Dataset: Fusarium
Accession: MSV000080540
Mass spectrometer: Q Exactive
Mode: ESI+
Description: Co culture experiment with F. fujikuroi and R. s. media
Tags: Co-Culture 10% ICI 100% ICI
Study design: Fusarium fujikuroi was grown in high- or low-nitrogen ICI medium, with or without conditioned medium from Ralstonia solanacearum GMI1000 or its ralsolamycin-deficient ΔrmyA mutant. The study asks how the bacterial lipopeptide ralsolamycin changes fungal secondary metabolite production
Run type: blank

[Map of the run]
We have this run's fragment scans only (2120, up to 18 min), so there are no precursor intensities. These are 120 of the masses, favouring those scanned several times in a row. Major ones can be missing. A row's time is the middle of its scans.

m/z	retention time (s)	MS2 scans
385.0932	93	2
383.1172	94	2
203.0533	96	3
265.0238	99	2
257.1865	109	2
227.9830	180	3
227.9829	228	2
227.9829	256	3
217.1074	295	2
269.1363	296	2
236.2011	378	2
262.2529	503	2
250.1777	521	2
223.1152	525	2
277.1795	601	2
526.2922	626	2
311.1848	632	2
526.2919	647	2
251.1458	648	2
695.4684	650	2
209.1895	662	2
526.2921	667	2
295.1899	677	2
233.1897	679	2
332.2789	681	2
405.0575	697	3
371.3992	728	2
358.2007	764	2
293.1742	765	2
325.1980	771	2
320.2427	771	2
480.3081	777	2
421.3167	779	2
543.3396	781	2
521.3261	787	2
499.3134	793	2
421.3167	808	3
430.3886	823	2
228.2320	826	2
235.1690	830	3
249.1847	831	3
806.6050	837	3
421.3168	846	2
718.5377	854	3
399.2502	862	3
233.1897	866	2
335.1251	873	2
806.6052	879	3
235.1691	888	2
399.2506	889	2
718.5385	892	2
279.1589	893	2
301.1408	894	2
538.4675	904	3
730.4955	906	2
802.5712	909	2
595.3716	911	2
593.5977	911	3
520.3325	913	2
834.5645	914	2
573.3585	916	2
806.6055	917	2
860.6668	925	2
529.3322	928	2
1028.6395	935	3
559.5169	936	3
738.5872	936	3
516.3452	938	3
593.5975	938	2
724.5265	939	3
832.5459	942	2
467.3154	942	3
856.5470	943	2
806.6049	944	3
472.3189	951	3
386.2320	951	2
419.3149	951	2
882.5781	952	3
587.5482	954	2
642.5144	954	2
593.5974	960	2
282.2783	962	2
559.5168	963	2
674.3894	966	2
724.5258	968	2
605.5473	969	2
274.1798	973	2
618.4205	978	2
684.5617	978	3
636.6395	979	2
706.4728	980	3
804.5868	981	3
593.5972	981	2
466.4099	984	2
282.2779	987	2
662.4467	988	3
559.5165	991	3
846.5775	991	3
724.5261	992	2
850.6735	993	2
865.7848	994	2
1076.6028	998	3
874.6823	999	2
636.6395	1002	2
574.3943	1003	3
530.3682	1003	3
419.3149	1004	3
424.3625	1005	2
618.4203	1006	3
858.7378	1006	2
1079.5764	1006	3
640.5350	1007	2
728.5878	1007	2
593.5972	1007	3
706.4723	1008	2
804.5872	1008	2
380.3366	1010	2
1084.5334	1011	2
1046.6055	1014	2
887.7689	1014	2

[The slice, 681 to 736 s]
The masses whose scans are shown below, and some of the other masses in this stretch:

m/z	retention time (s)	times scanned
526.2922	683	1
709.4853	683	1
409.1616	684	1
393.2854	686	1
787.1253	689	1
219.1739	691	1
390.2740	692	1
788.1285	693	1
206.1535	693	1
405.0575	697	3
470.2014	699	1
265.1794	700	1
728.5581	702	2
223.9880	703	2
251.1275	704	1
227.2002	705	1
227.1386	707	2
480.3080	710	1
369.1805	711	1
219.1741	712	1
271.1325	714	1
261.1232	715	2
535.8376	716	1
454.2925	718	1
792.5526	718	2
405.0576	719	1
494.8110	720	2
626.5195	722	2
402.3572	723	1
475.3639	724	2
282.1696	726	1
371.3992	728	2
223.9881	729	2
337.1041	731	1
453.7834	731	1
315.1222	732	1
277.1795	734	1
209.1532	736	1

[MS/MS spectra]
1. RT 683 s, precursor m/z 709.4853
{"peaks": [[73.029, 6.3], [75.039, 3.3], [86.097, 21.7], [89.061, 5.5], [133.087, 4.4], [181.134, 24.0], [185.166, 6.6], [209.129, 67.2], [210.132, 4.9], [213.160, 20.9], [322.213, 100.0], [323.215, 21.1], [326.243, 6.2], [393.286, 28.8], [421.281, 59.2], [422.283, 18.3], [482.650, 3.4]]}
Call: Low-mass fragments fit 89.061 C4H9O2+, 86.097 C5H12N+, 73.029 C3H5O2+. Commonly read as 86.097 (leucine or isoleucine immonium), though other structures fit. Formula: undetermined. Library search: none.

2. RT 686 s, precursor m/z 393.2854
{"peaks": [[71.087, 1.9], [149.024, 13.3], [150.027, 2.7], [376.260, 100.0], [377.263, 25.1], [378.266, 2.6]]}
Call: Best ion formula, uncertain: C21H37N4O3+.
Peaks:
m/z 149.024 C8H5O3+
m/z 376.260 C21H34N3O3+ (NH3 lost)

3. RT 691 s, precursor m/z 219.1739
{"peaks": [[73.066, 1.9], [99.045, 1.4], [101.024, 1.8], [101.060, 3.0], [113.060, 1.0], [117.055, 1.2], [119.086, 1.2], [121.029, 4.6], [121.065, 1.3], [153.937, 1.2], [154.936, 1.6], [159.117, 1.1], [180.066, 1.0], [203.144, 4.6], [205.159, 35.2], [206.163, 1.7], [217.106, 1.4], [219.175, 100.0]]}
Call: The ion is C15H23O+.
Peaks:
m/z 73.066 C4H9O+
m/z 203.144 C14H19O+ (CH4 lost)
m/z 205.159 C14H21O+ (CH2 lost)
m/z 219.175 C15H23O+ precursor
Possible structures (probability):
2,6-di-tert-butyl-4-methoxyphenol, COc1cc(C(C)(C)C)c(O)c(C(C)(C)C)c1 as [M+H-H2O]+ (0.18)
3,5-Di-tert-butyl-4-hydroxybenzyl alcohol, CC(C)(C)c1cc(CO)cc(C(C)(C)C)c1O as [M+H-H2O]+ (0.09)
3,5-Di-tert-butylbenzaldehyde, CC(C)(C)c1cc(C=O)cc(C(C)(C)C)c1 as [M+H]+ (0.04)
something else (0.69)

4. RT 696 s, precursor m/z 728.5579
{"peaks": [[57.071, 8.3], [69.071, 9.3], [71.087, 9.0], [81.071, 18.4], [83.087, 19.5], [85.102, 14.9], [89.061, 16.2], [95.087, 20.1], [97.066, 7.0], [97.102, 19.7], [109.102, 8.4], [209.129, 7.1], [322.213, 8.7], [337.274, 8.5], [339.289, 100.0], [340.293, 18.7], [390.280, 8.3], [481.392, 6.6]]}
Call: The ion is C41H79NO7P+. Likely class: Glycerophospholipids.
Peaks:
m/z 69.071 C5H9+
m/z 71.087 C5H11+
m/z 81.071 C6H9+
m/z 83.087 C6H11+
m/z 85.102 C6H13+
m/z 95.087 C7H11+
m/z 97.066 C6H9O+
m/z 97.102 C7H13+
m/z 109.102 C8H13+
m/z 337.274 C21H37O3+
m/z 339.289 C21H39O3+

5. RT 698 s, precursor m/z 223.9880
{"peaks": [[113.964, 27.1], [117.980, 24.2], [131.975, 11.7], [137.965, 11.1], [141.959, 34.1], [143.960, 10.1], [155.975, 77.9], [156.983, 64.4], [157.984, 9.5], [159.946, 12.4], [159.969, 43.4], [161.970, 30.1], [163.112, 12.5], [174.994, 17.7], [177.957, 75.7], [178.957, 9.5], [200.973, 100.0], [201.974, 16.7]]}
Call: Likely inorganic or metal-containing ion.

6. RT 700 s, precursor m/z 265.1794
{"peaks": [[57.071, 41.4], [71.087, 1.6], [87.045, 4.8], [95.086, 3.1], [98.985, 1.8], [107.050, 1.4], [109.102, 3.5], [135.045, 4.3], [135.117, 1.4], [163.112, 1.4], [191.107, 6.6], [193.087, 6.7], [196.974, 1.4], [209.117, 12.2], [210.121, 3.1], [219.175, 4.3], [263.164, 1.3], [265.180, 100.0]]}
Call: Likely formula C16H24O3 ([M+H]+, ion C16H25O3+).
Peaks:
m/z 57.071 C4H9+
m/z 87.045 C4H7O2+
m/z 95.086 C7H11+
m/z 109.102 C8H13+
m/z 135.045 C8H7O2+
m/z 191.107 C12H15O2+ (C4H10O lost)
m/z 193.087 C11H13O3+ (C5H12 lost)
m/z 209.117 C12H17O3+ (C4H8 lost)
m/z 219.175 C15H23O+ (CH2O2 lost)
m/z 265.180 C16H25O3+ precursor
Possible structures for C16H24O3 [M+H]+ (probability):
2-(3,5-ditert-butyl-4-hydroxyphenyl)acetic acid, CC(C)(C)c1cc(CC(=O)O)cc(C(C)(C)C)c1O (0.16)
1-(3,5-ditert-butyl-4-hydroxyphenyl)-2-hydroxyethanone, CC(C)(C)c1cc(C(=O)CO)cc(C(C)(C)C)c1O (in silico) (0.03)
something else (0.81)

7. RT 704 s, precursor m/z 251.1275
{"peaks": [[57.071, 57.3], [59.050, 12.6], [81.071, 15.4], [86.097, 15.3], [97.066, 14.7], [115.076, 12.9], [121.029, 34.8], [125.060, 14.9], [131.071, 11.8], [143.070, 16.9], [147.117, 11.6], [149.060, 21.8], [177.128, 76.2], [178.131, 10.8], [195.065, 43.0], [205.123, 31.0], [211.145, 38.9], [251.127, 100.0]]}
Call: Mass differences fit CH2O2 to 205.123, C4H8 to 195.065, C2H2O3 to 177.128. Low-mass fragments fit 147.117 C11H15+, 131.071 C6H11O3+, 125.060 C7H9O2+, 115.076 C6H11O2+, 97.066 C6H9O+, 86.097 C5H12N+, 81.071 C6H9+. Commonly read as 86.097 (leucine or isoleucine immonium), though other structures fit. Formula: undetermined. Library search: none.

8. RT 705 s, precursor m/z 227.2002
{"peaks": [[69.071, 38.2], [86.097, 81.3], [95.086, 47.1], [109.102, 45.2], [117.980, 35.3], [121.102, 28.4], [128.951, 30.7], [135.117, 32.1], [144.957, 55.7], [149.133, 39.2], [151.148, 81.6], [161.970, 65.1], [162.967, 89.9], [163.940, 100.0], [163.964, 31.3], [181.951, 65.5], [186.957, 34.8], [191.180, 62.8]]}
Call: Mass differences fit 2 H2O to 191.180. Low-mass fragments fit 151.148 C11H19+, 109.102 C8H13+, 95.086 C7H11+, 69.071 C5H9+. Formula: undetermined. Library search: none.

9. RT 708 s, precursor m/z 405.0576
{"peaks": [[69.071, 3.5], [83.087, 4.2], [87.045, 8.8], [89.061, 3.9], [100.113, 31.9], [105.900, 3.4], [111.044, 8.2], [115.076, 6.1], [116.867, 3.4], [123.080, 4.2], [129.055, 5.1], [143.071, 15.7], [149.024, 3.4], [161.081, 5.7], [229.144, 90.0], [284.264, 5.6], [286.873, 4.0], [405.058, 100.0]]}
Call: Low-mass fragments fit 143.071 C7H11O3+, 129.055 C6H9O3+, 100.113 C6H14N+, 87.045 C4H7O2+. Formula: undetermined. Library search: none.

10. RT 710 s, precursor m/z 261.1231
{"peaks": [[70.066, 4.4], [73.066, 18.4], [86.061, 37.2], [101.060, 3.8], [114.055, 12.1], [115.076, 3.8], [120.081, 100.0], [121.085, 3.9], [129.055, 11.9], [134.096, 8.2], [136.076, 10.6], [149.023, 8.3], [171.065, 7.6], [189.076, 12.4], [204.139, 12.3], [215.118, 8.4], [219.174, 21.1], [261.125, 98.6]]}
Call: [M+H]+ of C14H16N2O3; a weak lead is cyclo(Phe-4-Hyp), O=C1C(Cc2ccccc2)N=C(O)C2CC(O)CN12 or something close to it. Likely class: Carboxylic acids and derivatives.
Peaks:
m/z 70.066 C4H8N+
m/z 73.066 C4H9O+
m/z 86.061 C4H8NO+
m/z 114.055 C5H8NO2+
m/z 120.081 C8H10N+
m/z 129.055 C6H9O3+
m/z 134.096 C9H12N+
m/z 136.076 C8H10NO+
m/z 149.023 C8H5O3+
m/z 215.118 C13H15N2O+ (CH2O2 lost)
m/z 261.125 C14H17N2O3+ precursor
Possible structures for C14H16N2O3 [M+H]+ (probability):
cyclo(Phe-4-Hyp), O=C1C(Cc2ccccc2)N=C(O)C2CC(O)CN12 (0.17)
cyclo(-L-Phe-D-6-Hyp), O=C1C(Cc2ccccc2)N=C(O)C2(O)CCCN12 (0.07)
something else (0.76)

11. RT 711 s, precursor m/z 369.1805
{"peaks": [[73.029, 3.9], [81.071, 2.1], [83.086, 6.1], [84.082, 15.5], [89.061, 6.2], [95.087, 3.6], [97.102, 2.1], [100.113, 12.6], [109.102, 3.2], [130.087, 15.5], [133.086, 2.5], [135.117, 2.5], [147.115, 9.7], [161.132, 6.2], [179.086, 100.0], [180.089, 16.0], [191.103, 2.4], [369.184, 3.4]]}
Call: Likely formula C21H24N2O4 ([M+H]+, ion C21H25N2O4+). Likely class: Fluorenes.
Peaks:
m/z 83.086 C6H11+
m/z 84.082 C5H10N+
m/z 100.113 C6H14N+
m/z 130.087 C6H12NO2+
m/z 161.132 C12H17+
m/z 179.086 C14H11+
m/z 369.184 C21H25N2O4+ precursor
Possible structures for C21H24N2O4 [M+H]+ (probability):
Fmoc-Lys-OH, NCCCCC(NC(=O)OCC1c2ccccc2-c2ccccc21)C(=O)O (0.36)
NC(CCCCNC(=O)OCC1c2ccccc2-c2ccccc21)C(=O)O (0.15)
something else (0.49)

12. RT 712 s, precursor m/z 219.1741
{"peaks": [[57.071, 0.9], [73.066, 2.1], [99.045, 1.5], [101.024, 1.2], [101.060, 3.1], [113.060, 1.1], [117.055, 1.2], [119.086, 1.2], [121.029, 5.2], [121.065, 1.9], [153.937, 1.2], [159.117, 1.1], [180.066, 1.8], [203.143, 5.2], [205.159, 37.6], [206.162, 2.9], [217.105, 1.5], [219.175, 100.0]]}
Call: Best ion formula, uncertain: C15H23O+.
Peaks:
m/z 73.066 C4H9O+
m/z 121.065 C8H9O+ (C7H14 lost)
m/z 203.143 C14H19O+ (CH4 lost)
m/z 205.159 C14H21O+ (CH2 lost)
m/z 219.175 C15H23O+ precursor

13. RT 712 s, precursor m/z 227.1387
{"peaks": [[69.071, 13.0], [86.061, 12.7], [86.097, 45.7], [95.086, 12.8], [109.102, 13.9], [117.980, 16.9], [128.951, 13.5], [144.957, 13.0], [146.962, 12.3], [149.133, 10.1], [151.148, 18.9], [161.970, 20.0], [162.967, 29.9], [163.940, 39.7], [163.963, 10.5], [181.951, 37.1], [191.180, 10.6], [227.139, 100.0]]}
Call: Likely formula C11H18N2O3 ([M+H]+, ion C11H19N2O3+).

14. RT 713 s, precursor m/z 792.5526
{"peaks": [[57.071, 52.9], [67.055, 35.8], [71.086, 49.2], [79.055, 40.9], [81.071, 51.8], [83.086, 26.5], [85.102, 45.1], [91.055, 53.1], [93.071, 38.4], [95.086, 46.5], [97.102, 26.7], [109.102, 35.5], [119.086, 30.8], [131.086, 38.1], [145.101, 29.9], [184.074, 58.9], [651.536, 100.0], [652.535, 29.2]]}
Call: Best ion formula, uncertain: C45H79NO8P+. Likely class: Glycerophospholipids.
Peaks:
m/z 57.071 C4H9+
m/z 67.055 C5H7+
m/z 71.086 C5H11+
m/z 79.055 C6H7+
m/z 81.071 C6H9+
m/z 83.086 C6H11+
m/z 85.102 C6H13+
m/z 91.055 C7H7+
m/z 93.071 C7H9+
m/z 95.086 C7H11+
m/z 97.102 C7H13+
m/z 109.102 C8H13+
m/z 119.086 C9H11+
m/z 131.086 C10H11+
m/z 145.101 C11H13+
m/z 184.074 C5H15NO4P+
m/z 651.536 C43H71O4+
m/z 652.535 C42H70NO4+

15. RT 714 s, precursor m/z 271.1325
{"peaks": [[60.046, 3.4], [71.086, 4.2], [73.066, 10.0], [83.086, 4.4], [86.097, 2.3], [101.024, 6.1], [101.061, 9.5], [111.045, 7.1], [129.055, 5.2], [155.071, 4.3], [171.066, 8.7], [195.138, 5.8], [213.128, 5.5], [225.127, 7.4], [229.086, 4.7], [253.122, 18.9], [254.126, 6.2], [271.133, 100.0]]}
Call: Formula only (level 4): ion C17H19O3+; adduct uncertain.
Peaks:
m/z 71.086 C5H11+
m/z 73.066 C4H9O+
m/z 83.086 C6H11+
m/z 101.024 C4H5O3+
m/z 101.061 C5H9O2+
m/z 111.045 C6H7O2+
m/z 129.055 C6H9O3+
m/z 155.071 C8H11O3+
m/z 213.128 C15H17O+ (C2H2O2 lost)
m/z 225.127 C16H17O+ (CH2O2 lost)
m/z 229.086 C14H13O3+ (C3H6 lost)
m/z 253.122 C17H17O2+ (H2O lost)
m/z 271.133 C17H19O3+ precursor

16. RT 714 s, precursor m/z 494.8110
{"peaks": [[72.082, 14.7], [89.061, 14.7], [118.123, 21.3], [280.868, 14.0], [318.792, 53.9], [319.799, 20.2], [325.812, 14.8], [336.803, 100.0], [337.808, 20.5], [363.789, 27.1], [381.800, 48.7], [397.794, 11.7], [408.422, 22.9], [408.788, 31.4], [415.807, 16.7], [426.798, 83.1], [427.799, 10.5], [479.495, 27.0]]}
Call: Likely inorganic or metal-containing ion.

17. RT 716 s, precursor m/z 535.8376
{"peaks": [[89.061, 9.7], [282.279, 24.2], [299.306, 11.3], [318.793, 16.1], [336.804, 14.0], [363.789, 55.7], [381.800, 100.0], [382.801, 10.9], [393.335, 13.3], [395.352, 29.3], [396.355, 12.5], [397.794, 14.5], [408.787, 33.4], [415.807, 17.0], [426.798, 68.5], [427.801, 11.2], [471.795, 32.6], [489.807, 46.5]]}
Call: Likely inorganic or metal-containing ion.

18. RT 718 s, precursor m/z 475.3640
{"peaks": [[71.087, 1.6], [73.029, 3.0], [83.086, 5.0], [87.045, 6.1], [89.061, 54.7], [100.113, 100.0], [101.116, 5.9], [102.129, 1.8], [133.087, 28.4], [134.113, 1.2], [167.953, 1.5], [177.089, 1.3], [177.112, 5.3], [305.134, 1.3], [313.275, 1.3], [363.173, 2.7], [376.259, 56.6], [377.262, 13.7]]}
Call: Low-mass fragments fit 133.087 C6H13O3+, 100.113 C6H14N+, 89.061 C4H9O2+, 87.045 C4H7O2+. Commonly read as 133.087 (polyethylene glycol unit), 89.061 (polyethylene glycol unit), though other structures fit. Formula: undetermined. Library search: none.

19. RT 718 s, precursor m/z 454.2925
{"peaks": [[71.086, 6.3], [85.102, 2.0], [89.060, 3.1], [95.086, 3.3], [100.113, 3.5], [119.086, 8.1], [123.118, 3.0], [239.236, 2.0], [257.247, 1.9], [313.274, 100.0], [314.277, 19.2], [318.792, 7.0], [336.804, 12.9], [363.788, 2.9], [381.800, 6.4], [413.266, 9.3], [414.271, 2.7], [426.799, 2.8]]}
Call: lysophosphatidylethanolamine; LPE 16:0; C21H44NO7P; [M+H]+.
Peaks:
m/z 71.086 C5H11+
m/z 119.086 C9H11+
m/z 313.274 C19H37O3+
m/z 413.266 C19H42O7P+ (C2H3N lost)

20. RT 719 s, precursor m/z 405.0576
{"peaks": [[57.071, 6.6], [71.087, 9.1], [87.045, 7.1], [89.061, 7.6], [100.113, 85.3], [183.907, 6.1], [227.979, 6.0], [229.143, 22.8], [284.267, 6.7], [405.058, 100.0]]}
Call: Best ion formula, uncertain: C20H14NaO8+. A better scan would help confirm this. Some main peaks are unassigned, so the spectrum may be mixed.

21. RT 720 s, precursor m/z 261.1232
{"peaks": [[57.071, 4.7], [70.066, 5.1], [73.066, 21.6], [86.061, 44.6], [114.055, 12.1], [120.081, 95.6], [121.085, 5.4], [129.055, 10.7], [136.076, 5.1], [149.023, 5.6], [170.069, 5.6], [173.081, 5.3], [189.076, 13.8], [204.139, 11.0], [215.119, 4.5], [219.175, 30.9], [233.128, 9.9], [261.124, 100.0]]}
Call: [M+H]+ of C14H16N2O3; a weak lead is cyclo(Phe-4-Hyp), O=C1C(Cc2ccccc2)N=C(O)C2CC(O)CN12 or something close to it. Likely class: Carboxylic acids and derivatives.
Peaks:
m/z 57.071 C4H9+
m/z 70.066 C4H8N+
m/z 73.066 C4H9O+
m/z 86.061 C4H8NO+
m/z 114.055 C5H8NO2+
m/z 120.081 C8H10N+
m/z 129.055 C6H9O3+
m/z 136.076 C8H10NO+
m/z 149.023 C8H5O3+
m/z 215.119 C13H15N2O+ (CH2O2 lost)
m/z 261.124 C14H17N2O3+ precursor
Possible structures for C14H16N2O3 [M+H]+ (probability):
cyclo(Phe-4-Hyp), O=C1C(Cc2ccccc2)N=C(O)C2CC(O)CN12 (0.17)
cyclo(-L-Phe-D-6-Hyp), O=C1C(Cc2ccccc2)N=C(O)C2(O)CCCN12 (0.07)
something else (0.76)

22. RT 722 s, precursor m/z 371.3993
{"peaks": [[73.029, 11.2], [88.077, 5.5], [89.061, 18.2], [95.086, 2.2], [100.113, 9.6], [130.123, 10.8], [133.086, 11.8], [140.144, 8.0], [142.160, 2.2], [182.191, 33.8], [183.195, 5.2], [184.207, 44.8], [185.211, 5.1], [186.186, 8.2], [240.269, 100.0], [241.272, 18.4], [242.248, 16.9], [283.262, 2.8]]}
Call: Likely formula C23H50N2O ([M+H]+, ion C23H51N2O+).
Peaks:
m/z 88.077 C4H10NO+
m/z 100.113 C6H14N+
m/z 130.123 C7H16NO+
m/z 140.144 C9H18N+
m/z 182.191 C12H24N+
m/z 184.207 C12H26N+
m/z 186.186 C11H24NO+
m/z 240.269 C16H34N+
m/z 242.248 C15H32NO+

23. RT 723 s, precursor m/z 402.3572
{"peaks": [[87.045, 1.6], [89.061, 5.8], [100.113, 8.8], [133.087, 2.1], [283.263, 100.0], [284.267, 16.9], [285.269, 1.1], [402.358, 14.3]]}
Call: [M]+ of C23H48NO4; a weak lead is 2-hexadecanoyloxyethyl-bis(2-hydroxyethyl)-methylazanium, CCCCCCCCCCCCCCCC(=O)OCC[N+](C)(CCO)CCO or something close to it.
Peaks:
m/z 100.113 C6H14N+
m/z 283.263 C18H35O2+
m/z 402.358 C23H48NO4+ precursor

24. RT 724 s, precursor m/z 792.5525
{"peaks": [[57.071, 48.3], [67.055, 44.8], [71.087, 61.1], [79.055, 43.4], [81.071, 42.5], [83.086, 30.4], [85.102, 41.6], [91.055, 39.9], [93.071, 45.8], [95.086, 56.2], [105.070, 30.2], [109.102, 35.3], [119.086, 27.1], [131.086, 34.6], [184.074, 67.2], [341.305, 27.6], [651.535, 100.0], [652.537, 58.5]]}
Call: The ion is C45H79NO8P+. Likely class: Glycerophospholipids.
Peaks:
m/z 57.071 C4H9+
m/z 67.055 C5H7+
m/z 71.087 C5H11+
m/z 79.055 C6H7+
m/z 81.071 C6H9+
m/z 83.086 C6H11+
m/z 85.102 C6H13+
m/z 91.055 C7H7+
m/z 93.071 C7H9+
m/z 95.086 C7H11+
m/z 105.070 C8H9+
m/z 109.102 C8H13+
m/z 119.086 C9H11+
m/z 131.086 C10H11+
m/z 184.074 C5H15NO4P+
m/z 341.305 C21H41O3+

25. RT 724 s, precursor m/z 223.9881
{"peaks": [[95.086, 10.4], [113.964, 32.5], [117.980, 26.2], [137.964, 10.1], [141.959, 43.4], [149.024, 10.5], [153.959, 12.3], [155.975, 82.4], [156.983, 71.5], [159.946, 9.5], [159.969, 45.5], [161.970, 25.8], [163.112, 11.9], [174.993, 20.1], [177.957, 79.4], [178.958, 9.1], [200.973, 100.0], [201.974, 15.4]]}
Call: Likely inorganic or metal-containing ion.

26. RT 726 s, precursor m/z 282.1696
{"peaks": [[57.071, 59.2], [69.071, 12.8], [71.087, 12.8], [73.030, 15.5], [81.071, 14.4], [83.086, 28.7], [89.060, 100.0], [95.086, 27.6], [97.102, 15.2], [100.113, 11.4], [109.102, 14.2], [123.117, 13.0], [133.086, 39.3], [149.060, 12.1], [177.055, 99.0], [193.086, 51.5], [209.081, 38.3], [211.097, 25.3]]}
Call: Likely formula C15H20O4 ([M+NH4]+, ion C15H24NO4+).
Peaks:
m/z 57.071 C4H9+
m/z 69.071 C5H9+
m/z 71.087 C5H11+
m/z 73.030 C3H5O2+
m/z 81.071 C6H9+
m/z 83.086 C6H11+
m/z 95.086 C7H11+
m/z 97.102 C7H13+
m/z 109.102 C8H13+
m/z 123.117 C9H15+
m/z 149.060 C9H9O2+
m/z 193.086 C11H13O3+ (C4H11NO lost)
m/z 209.081 C11H13O4+ (C4H11N lost)
m/z 211.097 C11H15O4+ (C4H9N lost)

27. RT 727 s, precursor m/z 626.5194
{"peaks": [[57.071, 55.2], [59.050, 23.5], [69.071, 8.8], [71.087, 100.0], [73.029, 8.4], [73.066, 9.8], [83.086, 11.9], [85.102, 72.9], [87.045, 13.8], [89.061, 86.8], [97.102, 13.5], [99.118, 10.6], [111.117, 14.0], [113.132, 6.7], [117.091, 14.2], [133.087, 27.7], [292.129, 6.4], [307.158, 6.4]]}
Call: Likely formula C33H68O9 ([M+NH4]+, ion C33H72NO9+). Likely class: Organooxygen compounds.
Peaks:
m/z 57.071 C4H9+
m/z 59.050 C3H7O+
m/z 69.071 C5H9+
m/z 71.087 C5H11+
m/z 73.029 C3H5O2+
m/z 73.066 C4H9O+
m/z 83.086 C6H11+
m/z 85.102 C6H13+
m/z 87.045 C4H7O2+
m/z 97.102 C7H13+
m/z 99.118 C7H15+
m/z 111.117 C8H15+
m/z 113.132 C8H17+
m/z 117.091 C6H13O2+
Possible structures for C33H68O9 [M+NH4]+ (probability):
CCCCCCCCCCCCCCCCCOCCOCCOCCOCCOCCOCCOCCOCCO (0.18)
CCCCCCCCCCCCCCCOCC(C)OCC(C)OCCOCCOCCOCCOCCOCCO (0.09)
CCCCCCCCCCCCOCC(C)OCC(C)OCC(C)OCC(C)OCC(C)OCCOCCOCCO (0.06)
something else (0.67)

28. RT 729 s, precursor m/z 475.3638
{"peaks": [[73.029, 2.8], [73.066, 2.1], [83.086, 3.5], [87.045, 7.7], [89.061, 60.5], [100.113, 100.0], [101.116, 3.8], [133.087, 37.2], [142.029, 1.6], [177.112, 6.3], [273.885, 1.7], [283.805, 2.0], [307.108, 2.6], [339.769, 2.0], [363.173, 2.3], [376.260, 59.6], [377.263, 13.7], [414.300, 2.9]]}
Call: Low-mass fragments fit 133.087 C6H13O3+, 100.113 C6H14N+, 89.061 C4H9O2+, 87.045 C4H7O2+. Commonly read as 133.087 (polyethylene glycol unit), 89.061 (polyethylene glycol unit), though other structures fit. Formula: undetermined. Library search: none.

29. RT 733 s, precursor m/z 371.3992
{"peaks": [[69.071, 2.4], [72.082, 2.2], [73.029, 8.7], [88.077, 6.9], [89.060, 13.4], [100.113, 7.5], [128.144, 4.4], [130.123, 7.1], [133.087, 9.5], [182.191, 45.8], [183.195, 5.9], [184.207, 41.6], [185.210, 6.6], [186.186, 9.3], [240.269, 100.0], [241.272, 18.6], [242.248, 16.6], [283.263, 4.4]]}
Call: Likely formula C23H50N2O ([M+H]+, ion C23H51N2O+).
Peaks:
m/z 88.077 C4H10NO+
m/z 100.113 C6H14N+
m/z 128.144 C8H18N+
m/z 130.123 C7H16NO+
m/z 182.191 C12H24N+
m/z 184.207 C12H26N+
m/z 186.186 C11H24NO+
m/z 240.269 C16H34N+
m/z 242.248 C15H32NO+

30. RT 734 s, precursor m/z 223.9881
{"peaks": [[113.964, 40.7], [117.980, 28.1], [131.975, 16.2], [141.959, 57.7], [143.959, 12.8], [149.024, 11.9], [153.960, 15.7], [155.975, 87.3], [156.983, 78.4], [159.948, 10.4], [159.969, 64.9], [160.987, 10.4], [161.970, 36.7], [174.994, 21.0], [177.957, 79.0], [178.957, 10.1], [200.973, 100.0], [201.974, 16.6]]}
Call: Likely inorganic or metal-containing ion.

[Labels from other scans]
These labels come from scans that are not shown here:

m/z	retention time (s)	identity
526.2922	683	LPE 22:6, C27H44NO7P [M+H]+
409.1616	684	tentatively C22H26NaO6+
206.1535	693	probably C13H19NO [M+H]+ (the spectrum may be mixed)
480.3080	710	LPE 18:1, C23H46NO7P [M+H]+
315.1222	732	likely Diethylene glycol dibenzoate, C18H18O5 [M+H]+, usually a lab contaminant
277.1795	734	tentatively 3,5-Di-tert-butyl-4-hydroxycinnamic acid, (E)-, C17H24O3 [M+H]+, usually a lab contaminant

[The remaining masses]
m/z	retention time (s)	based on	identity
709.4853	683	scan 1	unassigned
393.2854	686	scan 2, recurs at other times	tentatively C21H37N4O3+ (perhaps background, or a peak's tail)
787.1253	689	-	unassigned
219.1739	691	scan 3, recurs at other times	C15H23O+ (perhaps background, or a peak's tail)
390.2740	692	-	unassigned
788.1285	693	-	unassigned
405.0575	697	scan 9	unassigned
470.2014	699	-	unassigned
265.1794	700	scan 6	probably C16H24O3 [M+H]+
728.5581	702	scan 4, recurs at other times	C41H79NO7P+ (perhaps background, or a peak's tail)
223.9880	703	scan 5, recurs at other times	probably an inorganic or metal-containing ion (perhaps background, or a peak's tail)
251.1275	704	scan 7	unassigned
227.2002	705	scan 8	unassigned
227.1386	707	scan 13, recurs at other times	probably C11H18N2O3 [M+H]+ (perhaps background, or a peak's tail)
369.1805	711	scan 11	probably C21H24N2O4 [M+H]+
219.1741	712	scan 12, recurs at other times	tentatively C15H23O+ (perhaps background, or a peak's tail)
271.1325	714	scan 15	C17H19O3+
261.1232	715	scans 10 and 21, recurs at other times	tentatively cyclo(Phe-4-Hyp) or an isomer, C14H16N2O3 [M+H]+ (perhaps background, or a peak's tail)
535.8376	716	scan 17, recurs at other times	probably an inorganic or metal-containing ion (perhaps background, or a peak's tail)
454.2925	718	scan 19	LPE 16:0, C21H44NO7P [M+H]+
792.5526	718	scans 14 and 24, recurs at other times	tentatively C45H79NO8P+ (perhaps background, or a peak's tail)
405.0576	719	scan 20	tentatively C20H14NaO8+ (the spectrum may be mixed)
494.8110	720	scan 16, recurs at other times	probably an inorganic or metal-containing ion (perhaps background, or a peak's tail)
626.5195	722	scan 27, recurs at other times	probably C33H68O9 [M+NH4]+ (perhaps background, or a peak's tail)
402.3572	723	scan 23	tentatively 2-hexadecanoyloxyethyl-bis(2-hydroxyethyl)-methylazanium or an isomer, C23H48NO4 [M]+, usually a lab contaminant
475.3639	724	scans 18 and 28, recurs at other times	unassigned (perhaps background, or a peak's tail)
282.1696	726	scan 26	probably C15H20O4 [M+NH4]+
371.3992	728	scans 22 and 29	probably C23H50N2O [M+H]+
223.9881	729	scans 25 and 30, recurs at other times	probably an inorganic or metal-containing ion (perhaps background, or a peak's tail)
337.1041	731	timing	probably [M+Na]+ of the molecule that gives 315.1222 (likely Diethylene glycol dibenzoate), usually a lab contaminant
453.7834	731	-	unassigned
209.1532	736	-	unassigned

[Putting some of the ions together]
- At 732 s, 2 masses probably come from one molecule, likely Diethylene glycol dibenzoate (C18H18O5), usually a lab contaminant: 315.1222 [M+H]+ and 337.1041 [M+Na]+.